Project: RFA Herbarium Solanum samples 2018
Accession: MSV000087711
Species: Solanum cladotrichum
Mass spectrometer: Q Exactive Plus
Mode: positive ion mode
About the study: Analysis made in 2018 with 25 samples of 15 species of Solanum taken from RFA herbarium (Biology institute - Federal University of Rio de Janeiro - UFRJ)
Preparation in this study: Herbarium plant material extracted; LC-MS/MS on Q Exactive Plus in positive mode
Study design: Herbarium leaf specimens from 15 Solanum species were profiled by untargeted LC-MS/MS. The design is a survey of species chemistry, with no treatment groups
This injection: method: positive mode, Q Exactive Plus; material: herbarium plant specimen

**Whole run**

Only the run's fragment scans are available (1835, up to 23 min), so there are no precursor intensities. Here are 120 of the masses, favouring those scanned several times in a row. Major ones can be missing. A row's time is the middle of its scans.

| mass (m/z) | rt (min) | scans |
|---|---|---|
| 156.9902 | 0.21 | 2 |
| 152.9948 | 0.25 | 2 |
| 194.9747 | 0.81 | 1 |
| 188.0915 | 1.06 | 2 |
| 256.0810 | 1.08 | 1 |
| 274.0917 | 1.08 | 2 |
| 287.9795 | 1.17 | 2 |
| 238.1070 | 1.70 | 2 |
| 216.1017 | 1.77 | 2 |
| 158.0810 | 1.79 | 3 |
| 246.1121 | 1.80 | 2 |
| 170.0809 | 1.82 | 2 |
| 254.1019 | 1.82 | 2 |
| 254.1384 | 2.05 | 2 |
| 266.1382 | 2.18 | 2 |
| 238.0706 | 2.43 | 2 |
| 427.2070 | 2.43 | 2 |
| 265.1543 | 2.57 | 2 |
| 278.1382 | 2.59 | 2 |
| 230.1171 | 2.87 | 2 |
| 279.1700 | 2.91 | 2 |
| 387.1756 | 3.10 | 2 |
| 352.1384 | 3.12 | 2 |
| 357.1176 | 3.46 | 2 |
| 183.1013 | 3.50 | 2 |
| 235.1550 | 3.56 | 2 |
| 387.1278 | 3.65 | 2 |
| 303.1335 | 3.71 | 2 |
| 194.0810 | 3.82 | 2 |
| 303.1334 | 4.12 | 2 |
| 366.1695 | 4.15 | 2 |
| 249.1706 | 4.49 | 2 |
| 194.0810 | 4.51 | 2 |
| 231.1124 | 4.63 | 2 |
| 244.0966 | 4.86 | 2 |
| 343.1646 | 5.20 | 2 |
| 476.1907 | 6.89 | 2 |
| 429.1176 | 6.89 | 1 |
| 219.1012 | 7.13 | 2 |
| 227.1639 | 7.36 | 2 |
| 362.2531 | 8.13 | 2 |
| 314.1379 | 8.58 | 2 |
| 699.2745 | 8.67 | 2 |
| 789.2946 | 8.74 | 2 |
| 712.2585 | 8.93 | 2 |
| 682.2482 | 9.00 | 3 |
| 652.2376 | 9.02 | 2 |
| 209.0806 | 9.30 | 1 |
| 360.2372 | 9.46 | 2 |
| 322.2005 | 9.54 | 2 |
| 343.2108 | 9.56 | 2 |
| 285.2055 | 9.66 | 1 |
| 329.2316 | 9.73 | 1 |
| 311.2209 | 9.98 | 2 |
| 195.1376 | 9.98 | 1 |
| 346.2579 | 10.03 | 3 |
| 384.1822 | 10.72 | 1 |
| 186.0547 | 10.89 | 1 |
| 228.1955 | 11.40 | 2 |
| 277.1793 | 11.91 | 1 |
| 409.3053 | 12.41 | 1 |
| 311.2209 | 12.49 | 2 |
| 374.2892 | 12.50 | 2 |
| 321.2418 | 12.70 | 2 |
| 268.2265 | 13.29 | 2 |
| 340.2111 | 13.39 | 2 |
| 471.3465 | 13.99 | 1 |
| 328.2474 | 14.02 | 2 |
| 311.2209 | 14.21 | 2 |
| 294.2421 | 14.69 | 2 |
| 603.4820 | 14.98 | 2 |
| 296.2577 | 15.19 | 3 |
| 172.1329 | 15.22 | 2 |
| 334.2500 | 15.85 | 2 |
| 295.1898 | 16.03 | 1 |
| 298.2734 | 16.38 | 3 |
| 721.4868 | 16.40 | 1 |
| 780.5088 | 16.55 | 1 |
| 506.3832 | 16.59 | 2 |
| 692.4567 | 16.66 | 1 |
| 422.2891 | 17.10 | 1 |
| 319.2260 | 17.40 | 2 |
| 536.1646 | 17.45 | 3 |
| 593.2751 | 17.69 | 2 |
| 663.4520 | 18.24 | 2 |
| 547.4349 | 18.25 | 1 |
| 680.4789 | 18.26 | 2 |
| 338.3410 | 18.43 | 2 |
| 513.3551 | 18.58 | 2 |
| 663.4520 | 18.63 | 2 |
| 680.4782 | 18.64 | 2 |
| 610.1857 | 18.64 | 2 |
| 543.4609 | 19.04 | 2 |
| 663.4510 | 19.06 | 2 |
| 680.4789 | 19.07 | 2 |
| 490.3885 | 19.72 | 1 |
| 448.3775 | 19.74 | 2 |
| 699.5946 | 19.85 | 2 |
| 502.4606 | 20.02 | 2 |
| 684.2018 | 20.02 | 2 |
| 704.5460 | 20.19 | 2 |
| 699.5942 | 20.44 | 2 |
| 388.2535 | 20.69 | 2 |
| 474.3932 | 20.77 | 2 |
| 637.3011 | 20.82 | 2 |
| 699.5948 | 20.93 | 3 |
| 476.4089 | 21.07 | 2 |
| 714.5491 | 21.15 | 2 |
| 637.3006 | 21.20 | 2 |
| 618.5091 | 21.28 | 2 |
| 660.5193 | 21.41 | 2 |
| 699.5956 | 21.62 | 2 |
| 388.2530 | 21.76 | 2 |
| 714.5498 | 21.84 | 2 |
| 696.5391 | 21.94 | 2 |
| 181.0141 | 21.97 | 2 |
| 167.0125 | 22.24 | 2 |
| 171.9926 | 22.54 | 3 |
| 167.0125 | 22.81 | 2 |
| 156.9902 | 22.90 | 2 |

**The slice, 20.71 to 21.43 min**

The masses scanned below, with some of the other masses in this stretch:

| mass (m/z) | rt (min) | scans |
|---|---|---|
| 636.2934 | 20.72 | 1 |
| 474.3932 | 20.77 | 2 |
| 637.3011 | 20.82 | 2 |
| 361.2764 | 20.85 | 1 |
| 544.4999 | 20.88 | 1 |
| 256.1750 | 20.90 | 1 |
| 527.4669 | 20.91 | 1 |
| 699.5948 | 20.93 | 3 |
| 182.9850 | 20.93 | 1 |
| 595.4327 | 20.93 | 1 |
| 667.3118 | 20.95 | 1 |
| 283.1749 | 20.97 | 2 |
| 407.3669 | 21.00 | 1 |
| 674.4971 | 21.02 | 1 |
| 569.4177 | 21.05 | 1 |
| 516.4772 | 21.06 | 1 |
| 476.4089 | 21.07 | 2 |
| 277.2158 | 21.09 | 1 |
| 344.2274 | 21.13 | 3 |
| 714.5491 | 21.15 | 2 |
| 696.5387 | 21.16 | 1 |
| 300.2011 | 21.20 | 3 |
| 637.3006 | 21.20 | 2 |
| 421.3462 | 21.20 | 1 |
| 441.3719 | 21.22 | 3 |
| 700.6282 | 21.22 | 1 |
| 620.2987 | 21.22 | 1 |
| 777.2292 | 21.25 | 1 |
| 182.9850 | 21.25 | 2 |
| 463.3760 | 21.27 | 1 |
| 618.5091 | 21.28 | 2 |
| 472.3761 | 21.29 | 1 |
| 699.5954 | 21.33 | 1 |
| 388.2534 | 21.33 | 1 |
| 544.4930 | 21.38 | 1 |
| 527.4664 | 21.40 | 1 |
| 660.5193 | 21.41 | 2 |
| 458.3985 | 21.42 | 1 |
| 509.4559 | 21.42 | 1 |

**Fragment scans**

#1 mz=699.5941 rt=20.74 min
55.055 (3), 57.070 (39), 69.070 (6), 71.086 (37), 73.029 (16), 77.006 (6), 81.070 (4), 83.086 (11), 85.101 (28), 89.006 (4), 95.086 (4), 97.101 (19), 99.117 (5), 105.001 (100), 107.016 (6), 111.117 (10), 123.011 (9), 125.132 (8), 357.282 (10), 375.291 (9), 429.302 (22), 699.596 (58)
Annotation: Ion C42H83O5S+, likely [M+H]+ of C42H82O5S; structure open.
Annotated peaks: m/z 699.596 C42H83O5S+ precursor; m/z 429.302 C24H45O4S+; m/z 375.291 C21H43O3S+; m/z 357.282 C21H41O2S+; m/z 125.132 C9H17+; m/z 123.011 C3H7O3S+; m/z 111.117 C8H15+; m/z 107.016 C3H7O2S+; m/z 105.001 C3H5O2S+; m/z 99.117 C7H15+; m/z 97.101 C7H13+; m/z 95.086 C7H11+; m/z 89.006 C3H5OS+; m/z 85.101 C6H13+; m/z 83.086 C6H11+; m/z 81.070 C6H9+; m/z 77.006 C2H5OS+; m/z 73.029 C3H5O2+; m/z 71.086 C5H11+; m/z 69.070 C5H9+; m/z 57.070 C4H9+
Chance of each structure for C42H82O5S [M+H]+: octadecyl 3-(3-octadecoxy-3-oxopropyl)sulfinylpropanoate, CCCCCCCCCCCCCCCCCCOC(=O)CCS(=O)CCC(=O)OCCCCCCCCCCCCCCCCCC 0.26; something else 0.74

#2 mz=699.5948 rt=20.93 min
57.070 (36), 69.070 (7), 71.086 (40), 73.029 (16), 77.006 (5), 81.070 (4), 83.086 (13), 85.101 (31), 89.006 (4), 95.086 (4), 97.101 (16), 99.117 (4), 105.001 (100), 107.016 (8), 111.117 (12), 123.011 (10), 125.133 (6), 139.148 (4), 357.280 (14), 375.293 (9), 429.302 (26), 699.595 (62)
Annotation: Ion C42H83O5S+, likely [M+H]+ of C42H82O5S; structure open. Class: Carboxylic acids and derivatives.
Annotated peaks: m/z 699.595 C42H83O5S+ precursor; m/z 429.302 C24H45O4S+; m/z 375.293 C21H43O3S+; m/z 125.133 C9H17+; m/z 123.011 C3H7O3S+; m/z 111.117 C8H15+; m/z 107.016 C3H7O2S+; m/z 105.001 C3H5O2S+; m/z 99.117 C7H15+; m/z 97.101 C7H13+; m/z 89.006 C3H5OS+; m/z 85.101 C6H13+; m/z 83.086 C6H11+; m/z 77.006 C2H5OS+; m/z 73.029 C3H5O2+; m/z 71.086 C5H11+; m/z 69.070 C5H9+; m/z 57.070 C4H9+

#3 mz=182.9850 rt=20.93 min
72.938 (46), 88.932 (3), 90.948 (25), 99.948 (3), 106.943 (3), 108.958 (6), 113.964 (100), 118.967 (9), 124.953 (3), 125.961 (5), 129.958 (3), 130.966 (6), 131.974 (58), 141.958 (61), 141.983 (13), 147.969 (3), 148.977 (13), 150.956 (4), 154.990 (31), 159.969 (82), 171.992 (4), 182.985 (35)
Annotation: Likely inorganic or metal-containing ion.

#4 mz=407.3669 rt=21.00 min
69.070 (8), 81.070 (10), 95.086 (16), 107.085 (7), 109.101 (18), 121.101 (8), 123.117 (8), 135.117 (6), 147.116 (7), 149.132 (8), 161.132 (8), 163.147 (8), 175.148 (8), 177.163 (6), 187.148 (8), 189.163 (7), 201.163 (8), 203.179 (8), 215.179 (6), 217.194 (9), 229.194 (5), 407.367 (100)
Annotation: Composition C30H47+; not identified further.
Annotated peaks: m/z 407.367 C30H47+ precursor; m/z 229.194 C17H25+; m/z 217.194 C16H25+; m/z 215.179 C16H23+; m/z 203.179 C15H23+; m/z 201.163 C15H21+; m/z 189.163 C14H21+; m/z 187.148 C14H19+; m/z 177.163 C13H21+; m/z 175.148 C13H19+; m/z 163.147 C12H19+; m/z 161.132 C12H17+; m/z 149.132 C11H17+; m/z 147.116 C11H15+; m/z 135.117 C10H15+; m/z 123.117 C9H15+; m/z 121.101 C9H13+; m/z 109.101 C8H13+; m/z 107.085 C8H11+; m/z 95.086 C7H11+; m/z 81.070 C6H9+; m/z 69.070 C5H9+

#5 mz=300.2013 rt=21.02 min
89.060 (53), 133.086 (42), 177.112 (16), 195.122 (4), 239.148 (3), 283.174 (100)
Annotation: Best structure, with high confidence: Hexaethylene glycol, OCCOCCOCCOCCOCCOCCO (C12H26O7, [M+NH4]+). Class: Organooxygen compounds.
Annotated peaks: m/z 283.174 C12H27O7+; m/z 133.086 C6H13O3+; m/z 89.060 C4H9O2+
Chance of each structure for C12H26O7 [M+NH4]+: Hexaethylene glycol, OCCOCCOCCOCCOCCOCCO 0.94; something else 0.06

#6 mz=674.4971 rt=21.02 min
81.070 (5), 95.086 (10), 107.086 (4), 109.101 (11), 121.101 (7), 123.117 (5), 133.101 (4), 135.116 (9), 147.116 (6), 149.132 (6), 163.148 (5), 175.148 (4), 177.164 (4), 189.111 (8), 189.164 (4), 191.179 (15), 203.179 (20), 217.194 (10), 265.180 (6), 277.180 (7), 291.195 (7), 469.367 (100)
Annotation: Best ion formula, uncertain: C40H68NO7+.
Annotated peaks: m/z 469.367 C31H49O3+; m/z 291.195 C18H27O3+; m/z 277.180 C17H25O3+; m/z 265.180 C16H25O3+; m/z 217.194 C16H25+; m/z 203.179 C15H23+; m/z 191.179 C14H23+; m/z 189.111 C9H17O4+; m/z 177.164 C13H21+; m/z 163.148 C12H19+; m/z 149.132 C11H17+; m/z 147.116 C11H15+; m/z 135.116 C10H15+; m/z 133.101 C10H13+; m/z 123.117 C9H15+; m/z 121.101 C9H13+; m/z 109.101 C8H13+; m/z 107.086 C8H11+; m/z 95.086 C7H11+; m/z 81.070 C6H9+

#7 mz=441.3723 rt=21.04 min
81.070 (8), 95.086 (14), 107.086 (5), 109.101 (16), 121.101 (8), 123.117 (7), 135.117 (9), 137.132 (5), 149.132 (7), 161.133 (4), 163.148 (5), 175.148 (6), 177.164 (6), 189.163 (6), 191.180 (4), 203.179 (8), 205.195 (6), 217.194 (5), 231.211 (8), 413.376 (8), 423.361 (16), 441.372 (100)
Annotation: Composition C30H49O2+; not identified further. Class: Prenol lipids.
Annotated peaks: m/z 441.372 C30H49O2+ precursor; m/z 423.361 C30H47O+; m/z 231.211 C17H27+; m/z 217.194 C16H25+; m/z 205.195 C15H25+; m/z 203.179 C15H23+; m/z 191.180 C14H23+; m/z 189.163 C14H21+; m/z 177.164 C13H21+; m/z 175.148 C13H19+; m/z 163.148 C12H19+; m/z 161.133 C12H17+; m/z 149.132 C11H17+; m/z 137.132 C10H17+; m/z 135.117 C10H15+; m/z 123.117 C9H15+; m/z 121.101 C9H13+; m/z 109.101 C8H13+; m/z 107.086 C8H11+; m/z 95.086 C7H11+; m/z 81.070 C6H9+

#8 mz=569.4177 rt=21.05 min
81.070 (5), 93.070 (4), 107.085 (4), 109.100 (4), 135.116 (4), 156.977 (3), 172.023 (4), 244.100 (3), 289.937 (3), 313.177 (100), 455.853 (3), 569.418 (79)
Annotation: Ranked ion formulas (unconfirmed): C29H62O8P+, score 0.12. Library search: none.

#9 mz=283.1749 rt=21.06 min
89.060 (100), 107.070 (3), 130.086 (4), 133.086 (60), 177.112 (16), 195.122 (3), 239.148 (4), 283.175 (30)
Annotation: Neutral formula C12H26O7 ([M+H]+); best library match Hexaethylene glycol, SMILES C(CO)OCCOCCOCCOCCOCCO.
Annotated peaks: m/z 283.175 C12H27O7+ precursor; m/z 239.148 C10H23O6+; m/z 195.122 C8H19O5+; m/z 177.112 C8H17O4+; m/z 133.086 C6H13O3+; m/z 89.060 C4H9O2+

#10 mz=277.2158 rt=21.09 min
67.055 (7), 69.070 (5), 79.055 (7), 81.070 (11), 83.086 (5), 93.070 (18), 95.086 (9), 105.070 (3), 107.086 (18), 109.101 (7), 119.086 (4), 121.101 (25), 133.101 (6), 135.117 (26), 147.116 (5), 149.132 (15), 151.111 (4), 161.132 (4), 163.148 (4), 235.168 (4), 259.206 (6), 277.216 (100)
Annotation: Composition C18H29O2+; not identified further.
Annotated peaks: m/z 277.216 C18H29O2+ precursor; m/z 259.206 C18H27O+; m/z 235.168 C15H23O2+; m/z 163.148 C12H19+; m/z 161.132 C12H17+; m/z 151.111 C10H15O+; m/z 149.132 C11H17+; m/z 147.116 C11H15+; m/z 135.117 C10H15+; m/z 133.101 C10H13+; m/z 121.101 C9H13+; m/z 119.086 C9H11+; m/z 109.101 C8H13+; m/z 107.086 C8H11+; m/z 105.070 C8H9+; m/z 95.086 C7H11+; m/z 93.070 C7H9+; m/z 83.086 C6H11+; m/z 81.070 C6H9+; m/z 79.055 C6H7+; m/z 69.070 C5H9+; m/z 67.055 C5H7+

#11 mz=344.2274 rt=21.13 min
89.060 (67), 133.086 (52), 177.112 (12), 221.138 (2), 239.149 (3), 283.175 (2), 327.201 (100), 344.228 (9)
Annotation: Best structure, with high confidence: heptaethylene glycol, OCCOCCOCCOCCOCCOCCOCCO (C14H30O8, [M+NH4]+). Class: Organooxygen compounds.
Annotated peaks: m/z 344.228 C14H34NO8+ precursor; m/z 327.201 C14H31O8+; m/z 177.112 C8H17O4+; m/z 133.086 C6H13O3+; m/z 89.060 C4H9O2+
Chance of each structure for C14H30O8 [M+NH4]+: heptaethylene glycol, OCCOCCOCCOCCOCCOCCOCCO 0.95; something else 0.05

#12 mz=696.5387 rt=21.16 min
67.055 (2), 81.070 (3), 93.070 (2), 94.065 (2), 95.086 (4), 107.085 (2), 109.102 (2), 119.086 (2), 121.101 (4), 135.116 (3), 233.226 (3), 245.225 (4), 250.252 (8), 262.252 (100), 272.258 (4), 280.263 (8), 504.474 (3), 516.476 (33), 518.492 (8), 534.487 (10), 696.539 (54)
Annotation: Ion C40H74NO8+, likely [M+H]+ of C40H73NO8; structure open. Class: Sphingolipids.
Annotated peaks: m/z 696.539 C40H74NO8+ precursor; m/z 534.487 C34H64NO3+; m/z 518.492 C34H64NO2+; m/z 516.476 C34H62NO2+; m/z 280.263 C18H34NO+; m/z 272.258 C16H34NO2+; m/z 262.252 C18H32N+; m/z 250.252 C17H32N+; m/z 245.225 C18H29+; m/z 121.101 C9H13+

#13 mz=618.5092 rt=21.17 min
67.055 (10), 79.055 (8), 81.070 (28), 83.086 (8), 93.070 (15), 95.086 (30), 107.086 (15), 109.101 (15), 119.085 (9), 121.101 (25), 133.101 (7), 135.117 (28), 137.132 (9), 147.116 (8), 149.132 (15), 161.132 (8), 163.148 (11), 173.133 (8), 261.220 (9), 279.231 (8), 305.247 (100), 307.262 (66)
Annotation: Ranked ion formulas (unconfirmed): C38H68NO5+, score 0.55. If right, neutral C38H64O5, [M+NH4]+. Under C38H68NO5+: assigned ions: 307.262 C20H35O2+, 305.247 C20H33O2+, 279.231 C18H31O2+, 261.220 C18H29O+, 173.133 C13H17+, 163.148 C12H19+, 161.132 C12H17+, 149.132 C11H17+, 147.116 C11H15+, 137.132 C10H17+, 135.117 C10H15+, 133.101 C10H13+, 121.101 C9H13+, 119.085 C9H11+, 109.101 C8H13+, 107.086 C8H11+, 95.086 C7H11+, 93.070 C7H9+, 83.086 C6H11+, 81.070 C6H9+, 79.055 C6H7+, 67.055 C5H7+. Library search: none.

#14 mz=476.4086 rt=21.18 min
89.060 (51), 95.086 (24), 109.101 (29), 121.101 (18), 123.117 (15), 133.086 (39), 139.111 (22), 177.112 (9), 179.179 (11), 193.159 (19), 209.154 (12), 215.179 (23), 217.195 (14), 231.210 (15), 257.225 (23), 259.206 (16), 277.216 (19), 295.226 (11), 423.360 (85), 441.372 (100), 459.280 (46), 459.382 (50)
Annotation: Ion C30H54NO3+, likely [M+NH4]+ of C30H50O3; structure open.
Annotated peaks: m/z 459.382 C30H51O3+; m/z 441.372 C30H49O2+; m/z 423.360 C30H47O+; m/z 295.226 C18H31O3+; m/z 277.216 C18H29O2+; m/z 259.206 C18H27O+; m/z 257.225 C19H29+; m/z 231.210 C17H27+; m/z 217.195 C16H25+; m/z 215.179 C16H23+; m/z 209.154 C13H21O2+; m/z 193.159 C13H21O+; m/z 179.179 C13H23+; m/z 139.111 C9H15O+; m/z 123.117 C9H15+; m/z 121.101 C9H13+; m/z 109.101 C8H13+; m/z 95.086 C7H11+

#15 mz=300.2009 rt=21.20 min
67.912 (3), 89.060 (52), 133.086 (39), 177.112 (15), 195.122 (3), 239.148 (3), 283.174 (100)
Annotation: Best structure, with high confidence: Hexaethylene glycol, OCCOCCOCCOCCOCCOCCO (C12H26O7, [M+NH4]+). Class: Organooxygen compounds.
Annotated peaks: m/z 283.174 C12H27O7+; m/z 133.086 C6H13O3+; m/z 89.060 C4H9O2+
Chance of each structure for C12H26O7 [M+NH4]+: Hexaethylene glycol, OCCOCCOCCOCCOCCOCCO 0.93; something else 0.07

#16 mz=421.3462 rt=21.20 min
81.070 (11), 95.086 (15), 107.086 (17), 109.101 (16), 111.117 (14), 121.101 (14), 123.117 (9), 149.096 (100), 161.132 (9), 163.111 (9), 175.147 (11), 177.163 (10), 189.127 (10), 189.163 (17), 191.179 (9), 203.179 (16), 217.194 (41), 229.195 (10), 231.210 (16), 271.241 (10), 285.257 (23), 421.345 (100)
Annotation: Best ion formula, uncertain: C30H45O+. Class: Prenol lipids.
Annotated peaks: m/z 421.345 C30H45O+ precursor; m/z 285.257 C21H33+; m/z 271.241 C20H31+; m/z 231.210 C17H27+; m/z 229.195 C17H25+; m/z 217.194 C16H25+; m/z 203.179 C15H23+; m/z 191.179 C14H23+; m/z 189.163 C14H21+; m/z 189.127 C13H17O+; m/z 177.163 C13H21+; m/z 175.147 C13H19+; m/z 163.111 C11H15O+; m/z 161.132 C12H17+; m/z 149.096 C10H13O+; m/z 123.117 C9H15+; m/z 121.101 C9H13+; m/z 111.117 C8H15+; m/z 109.101 C8H13+; m/z 107.086 C8H11+; m/z 95.086 C7H11+; m/z 81.070 C6H9+

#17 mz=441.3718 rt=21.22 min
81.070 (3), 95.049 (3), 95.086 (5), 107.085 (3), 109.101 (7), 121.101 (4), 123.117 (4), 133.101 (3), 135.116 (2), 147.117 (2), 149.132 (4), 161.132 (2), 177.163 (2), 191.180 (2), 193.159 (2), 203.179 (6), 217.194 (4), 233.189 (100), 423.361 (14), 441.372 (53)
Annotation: Composition C30H49O2+; not identified further.
Annotated peaks: m/z 441.372 C30H49O2+ precursor; m/z 423.361 C30H47O+; m/z 233.189 C16H25O+; m/z 217.194 C16H25+; m/z 203.179 C15H23+; m/z 149.132 C11H17+; m/z 121.101 C9H13+; m/z 109.101 C8H13+; m/z 95.086 C7H11+

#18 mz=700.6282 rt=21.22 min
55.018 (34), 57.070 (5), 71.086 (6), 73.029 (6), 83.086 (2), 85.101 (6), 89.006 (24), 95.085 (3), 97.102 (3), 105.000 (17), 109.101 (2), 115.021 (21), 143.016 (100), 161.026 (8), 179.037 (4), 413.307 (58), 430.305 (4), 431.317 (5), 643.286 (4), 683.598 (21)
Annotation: Fragments with one fitting formula: 85.101 C6H13+, 73.029 C3H5O2+. Formula: undetermined. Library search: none.

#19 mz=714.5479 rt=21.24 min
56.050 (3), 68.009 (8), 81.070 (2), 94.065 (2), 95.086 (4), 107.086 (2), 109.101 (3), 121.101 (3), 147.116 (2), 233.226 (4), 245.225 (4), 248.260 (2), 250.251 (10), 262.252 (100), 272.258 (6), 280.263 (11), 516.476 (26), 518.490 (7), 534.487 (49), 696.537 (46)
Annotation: Ion C40H76NO9+, likely [M+H]+ of C40H75NO9; structure open.
Annotated peaks: m/z 534.487 C34H64NO3+; m/z 516.476 C34H62NO2+; m/z 280.263 C18H34NO+; m/z 272.258 C16H34NO2+; m/z 262.252 C18H32N+; m/z 245.225 C18H29+; m/z 233.226 C17H29+

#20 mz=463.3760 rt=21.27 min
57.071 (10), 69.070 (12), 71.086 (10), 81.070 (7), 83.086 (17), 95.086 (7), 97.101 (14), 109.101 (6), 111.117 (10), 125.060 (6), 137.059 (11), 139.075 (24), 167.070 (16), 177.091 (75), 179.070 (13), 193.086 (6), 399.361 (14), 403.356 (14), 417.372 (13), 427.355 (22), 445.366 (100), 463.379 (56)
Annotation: Composition C29H51O4+; not identified further.
Annotated peaks: m/z 463.379 C29H51O4+ precursor; m/z 445.366 C29H49O3+; m/z 417.372 C28H49O2+; m/z 403.356 C27H47O2+; m/z 399.361 C28H47O+; m/z 193.086 C11H13O3+; m/z 179.070 C10H11O3+; m/z 177.091 C11H13O2+; m/z 167.070 C9H11O3+; m/z 139.075 C8H11O2+; m/z 137.059 C8H9O2+; m/z 125.060 C7H9O2+; m/z 111.117 C8H15+; m/z 109.101 C8H13+; m/z 97.101 C7H13+; m/z 95.086 C7H11+; m/z 83.086 C6H11+; m/z 81.070 C6H9+; m/z 71.086 C5H11+; m/z 69.070 C5H9+; m/z 57.071 C4H9+

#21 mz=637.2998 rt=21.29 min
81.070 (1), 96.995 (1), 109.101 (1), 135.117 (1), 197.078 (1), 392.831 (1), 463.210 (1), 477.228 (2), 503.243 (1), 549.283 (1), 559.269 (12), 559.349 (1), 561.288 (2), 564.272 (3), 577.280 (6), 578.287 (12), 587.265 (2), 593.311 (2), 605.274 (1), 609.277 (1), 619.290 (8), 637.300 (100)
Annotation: Ion C37H41N4O6+, likely [M+H]+ of C37H40N4O6; structure open.
Annotated peaks: m/z 637.300 C37H41N4O6+ precursor; m/z 619.290 C37H39N4O5+; m/z 605.274 C36H37N4O5+; m/z 593.311 C36H41N4O4+; m/z 587.265 C36H35N4O4+; m/z 578.287 C35H38N4O4+•; m/z 577.280 C35H37N4O4+; m/z 559.269 C35H35N4O3+; m/z 477.228 C30H29N4O2+; m/z 463.210 C28H31O6+; m/z 135.117 C10H15+; m/z 109.101 C8H13+; m/z 81.070 C6H9+

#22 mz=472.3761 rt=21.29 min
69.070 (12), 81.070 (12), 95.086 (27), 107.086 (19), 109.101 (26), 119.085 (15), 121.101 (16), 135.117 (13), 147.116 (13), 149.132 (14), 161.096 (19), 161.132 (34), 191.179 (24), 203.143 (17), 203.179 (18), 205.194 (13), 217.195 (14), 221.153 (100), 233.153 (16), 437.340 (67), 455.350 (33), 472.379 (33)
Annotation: Mass differences fit NH3 to 455.350, H2O + NH3 to 437.340. Fragments with one fitting formula: 161.132 C12H17+, 149.132 C11H17+, 147.116 C11H15+, 135.117 C10H15+, 121.101 C9H13+, 119.085 C9H11+, 109.101 C8H13+, 95.086 C7H11+, 81.070 C6H9+, 69.070 C5H9+. Formula: undetermined. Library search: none.

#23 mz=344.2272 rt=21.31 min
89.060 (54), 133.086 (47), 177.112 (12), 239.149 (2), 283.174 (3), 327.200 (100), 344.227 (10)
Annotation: Best structure, with high confidence: heptaethylene glycol, OCCOCCOCCOCCOCCOCCOCCO (C14H30O8, [M+NH4]+). Class: Organooxygen compounds.
Annotated peaks: m/z 344.227 C14H34NO8+ precursor; m/z 327.200 C14H31O8+; m/z 177.112 C8H17O4+; m/z 133.086 C6H13O3+; m/z 89.060 C4H9O2+
Chance of each structure for C14H30O8 [M+NH4]+: heptaethylene glycol, OCCOCCOCCOCCOCCOCCOCCO 0.95; something else 0.05

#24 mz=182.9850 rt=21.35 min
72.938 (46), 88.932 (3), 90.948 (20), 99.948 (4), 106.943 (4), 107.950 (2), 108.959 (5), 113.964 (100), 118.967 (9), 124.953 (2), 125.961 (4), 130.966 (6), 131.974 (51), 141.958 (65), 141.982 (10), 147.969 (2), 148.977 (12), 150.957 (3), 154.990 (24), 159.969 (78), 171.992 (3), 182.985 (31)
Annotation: Likely inorganic or metal-containing ion.

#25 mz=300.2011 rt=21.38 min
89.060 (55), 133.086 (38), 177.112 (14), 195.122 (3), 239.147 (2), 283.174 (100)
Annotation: Best structure, with high confidence: Hexaethylene glycol, OCCOCCOCCOCCOCCOCCO (C12H26O7, [M+NH4]+). Class: Organooxygen compounds.
Annotated peaks: m/z 283.174 C12H27O7+; m/z 133.086 C6H13O3+; m/z 89.060 C4H9O2+
Chance of each structure for C12H26O7 [M+NH4]+: Hexaethylene glycol, OCCOCCOCCOCCOCCOCCO 0.94; something else 0.06

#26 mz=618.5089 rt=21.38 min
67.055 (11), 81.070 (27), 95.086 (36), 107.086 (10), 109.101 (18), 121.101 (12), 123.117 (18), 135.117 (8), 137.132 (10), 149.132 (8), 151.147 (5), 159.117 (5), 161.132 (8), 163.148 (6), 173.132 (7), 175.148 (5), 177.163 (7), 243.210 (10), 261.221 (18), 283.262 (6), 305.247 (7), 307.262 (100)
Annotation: Best ion formula, uncertain: C38H68NO5+.
Annotated peaks: m/z 307.262 C20H35O2+; m/z 305.247 C20H33O2+; m/z 283.262 C18H35O2+; m/z 261.221 C18H29O+; m/z 243.210 C18H27+; m/z 177.163 C13H21+; m/z 175.148 C13H19+; m/z 173.132 C13H17+; m/z 163.148 C12H19+; m/z 161.132 C12H17+; m/z 159.117 C12H15+; m/z 151.147 C11H19+; m/z 149.132 C11H17+; m/z 137.132 C10H17+; m/z 135.117 C10H15+; m/z 123.117 C9H15+; m/z 121.101 C9H13+; m/z 109.101 C8H13+; m/z 107.086 C8H11+; m/z 95.086 C7H11+; m/z 81.070 C6H9+; m/z 67.055 C5H7+

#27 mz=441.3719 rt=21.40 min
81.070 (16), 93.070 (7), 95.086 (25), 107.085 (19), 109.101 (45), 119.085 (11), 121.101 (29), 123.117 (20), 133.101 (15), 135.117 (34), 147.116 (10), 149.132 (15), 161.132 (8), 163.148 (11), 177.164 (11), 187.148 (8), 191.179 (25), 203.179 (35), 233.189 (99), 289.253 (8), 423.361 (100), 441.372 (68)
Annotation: Composition C30H49O2+; not identified further. Class: Prenol lipids.
Annotated peaks: m/z 441.372 C30H49O2+ precursor; m/z 423.361 C30H47O+; m/z 289.253 C20H33O+; m/z 233.189 C16H25O+; m/z 203.179 C15H23+; m/z 191.179 C14H23+; m/z 187.148 C14H19+; m/z 177.164 C13H21+; m/z 163.148 C12H19+; m/z 161.132 C12H17+; m/z 149.132 C11H17+; m/z 147.116 C11H15+; m/z 135.117 C10H15+; m/z 133.101 C10H13+; m/z 123.117 C9H15+; m/z 121.101 C9H13+; m/z 119.085 C9H11+; m/z 109.101 C8H13+; m/z 107.085 C8H11+; m/z 95.086 C7H11+; m/z 93.070 C7H9+; m/z 81.070 C6H9+

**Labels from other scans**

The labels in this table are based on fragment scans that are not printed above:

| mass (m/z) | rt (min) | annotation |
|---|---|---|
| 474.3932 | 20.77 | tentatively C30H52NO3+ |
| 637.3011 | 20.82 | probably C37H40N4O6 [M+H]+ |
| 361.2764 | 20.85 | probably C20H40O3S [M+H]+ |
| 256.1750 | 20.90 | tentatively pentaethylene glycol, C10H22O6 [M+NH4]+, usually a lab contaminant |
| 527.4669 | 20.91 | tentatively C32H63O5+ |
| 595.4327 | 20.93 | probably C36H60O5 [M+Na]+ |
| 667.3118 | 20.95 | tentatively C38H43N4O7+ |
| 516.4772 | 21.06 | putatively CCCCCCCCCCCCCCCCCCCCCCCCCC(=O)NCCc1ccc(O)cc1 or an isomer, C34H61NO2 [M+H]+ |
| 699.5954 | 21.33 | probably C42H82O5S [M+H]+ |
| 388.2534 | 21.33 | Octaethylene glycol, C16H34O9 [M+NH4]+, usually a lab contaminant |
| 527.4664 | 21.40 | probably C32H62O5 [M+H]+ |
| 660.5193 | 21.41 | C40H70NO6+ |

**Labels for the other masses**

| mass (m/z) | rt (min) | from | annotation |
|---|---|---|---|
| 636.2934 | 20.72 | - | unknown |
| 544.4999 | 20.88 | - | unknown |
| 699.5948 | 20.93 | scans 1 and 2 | probably C42H82O5S [M+H]+ |
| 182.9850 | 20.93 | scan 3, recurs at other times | probably an inorganic or metal-containing ion (perhaps background, or a peak's tail) |
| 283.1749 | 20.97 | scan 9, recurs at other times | putatively Hexaethylene glycol, C12H26O7 [M+H]+, usually a lab contaminant (perhaps background, or a peak's tail) |
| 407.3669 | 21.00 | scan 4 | C30H47+ |
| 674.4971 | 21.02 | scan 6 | tentatively C40H68NO7+ |
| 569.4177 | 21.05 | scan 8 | unknown |
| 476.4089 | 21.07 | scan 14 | probably C30H50O3 [M+NH4]+ |
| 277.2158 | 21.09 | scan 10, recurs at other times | C18H29O2+ (perhaps background, or a peak's tail) |
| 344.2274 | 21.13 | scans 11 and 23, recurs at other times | heptaethylene glycol, C14H30O8 [M+NH4]+, usually a lab contaminant (perhaps background, or a peak's tail) |
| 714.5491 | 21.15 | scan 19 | probably C40H75NO9 [M+H]+ |
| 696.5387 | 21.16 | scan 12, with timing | probably [M+H-H2O]+ of the molecule that gives 714.5491 (C40H75NO9) |
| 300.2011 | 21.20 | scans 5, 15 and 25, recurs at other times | Hexaethylene glycol, C12H26O7 [M+NH4]+, usually a lab contaminant (perhaps background, or a peak's tail) |
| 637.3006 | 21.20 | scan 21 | probably C37H40N4O6 [M+H]+ |
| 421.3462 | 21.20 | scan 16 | tentatively C30H45O+ |
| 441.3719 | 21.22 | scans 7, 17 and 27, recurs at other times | C30H49O2+ (perhaps background, or a peak's tail) |
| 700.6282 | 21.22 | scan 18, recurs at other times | unknown (perhaps background, or a peak's tail) |
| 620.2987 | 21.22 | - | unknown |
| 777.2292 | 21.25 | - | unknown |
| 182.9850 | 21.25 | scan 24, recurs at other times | probably an inorganic or metal-containing ion (perhaps background, or a peak's tail) |
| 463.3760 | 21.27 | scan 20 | C29H51O4+ |
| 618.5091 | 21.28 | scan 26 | tentatively C38H68NO5+ |
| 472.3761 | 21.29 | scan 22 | unknown |
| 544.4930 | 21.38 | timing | probably [M+NH4]+ of the molecule that gives 527.4664 (C32H62O5) |
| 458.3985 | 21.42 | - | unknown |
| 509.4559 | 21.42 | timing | probably [M+H-H2O]+ of the molecule that gives 527.4664 (C32H62O5) |

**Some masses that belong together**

- At 21.15 min, 2 masses probably come from one molecule, C40H75NO9: 714.5491 [M+H]+ and 696.5387 [M+H-H2O]+.
- At 21.40 min, 3 masses probably come from one molecule, C32H62O5: 527.4664 [M+H]+, 544.4930 [M+NH4]+ and 509.4559 [M+H-H2O]+.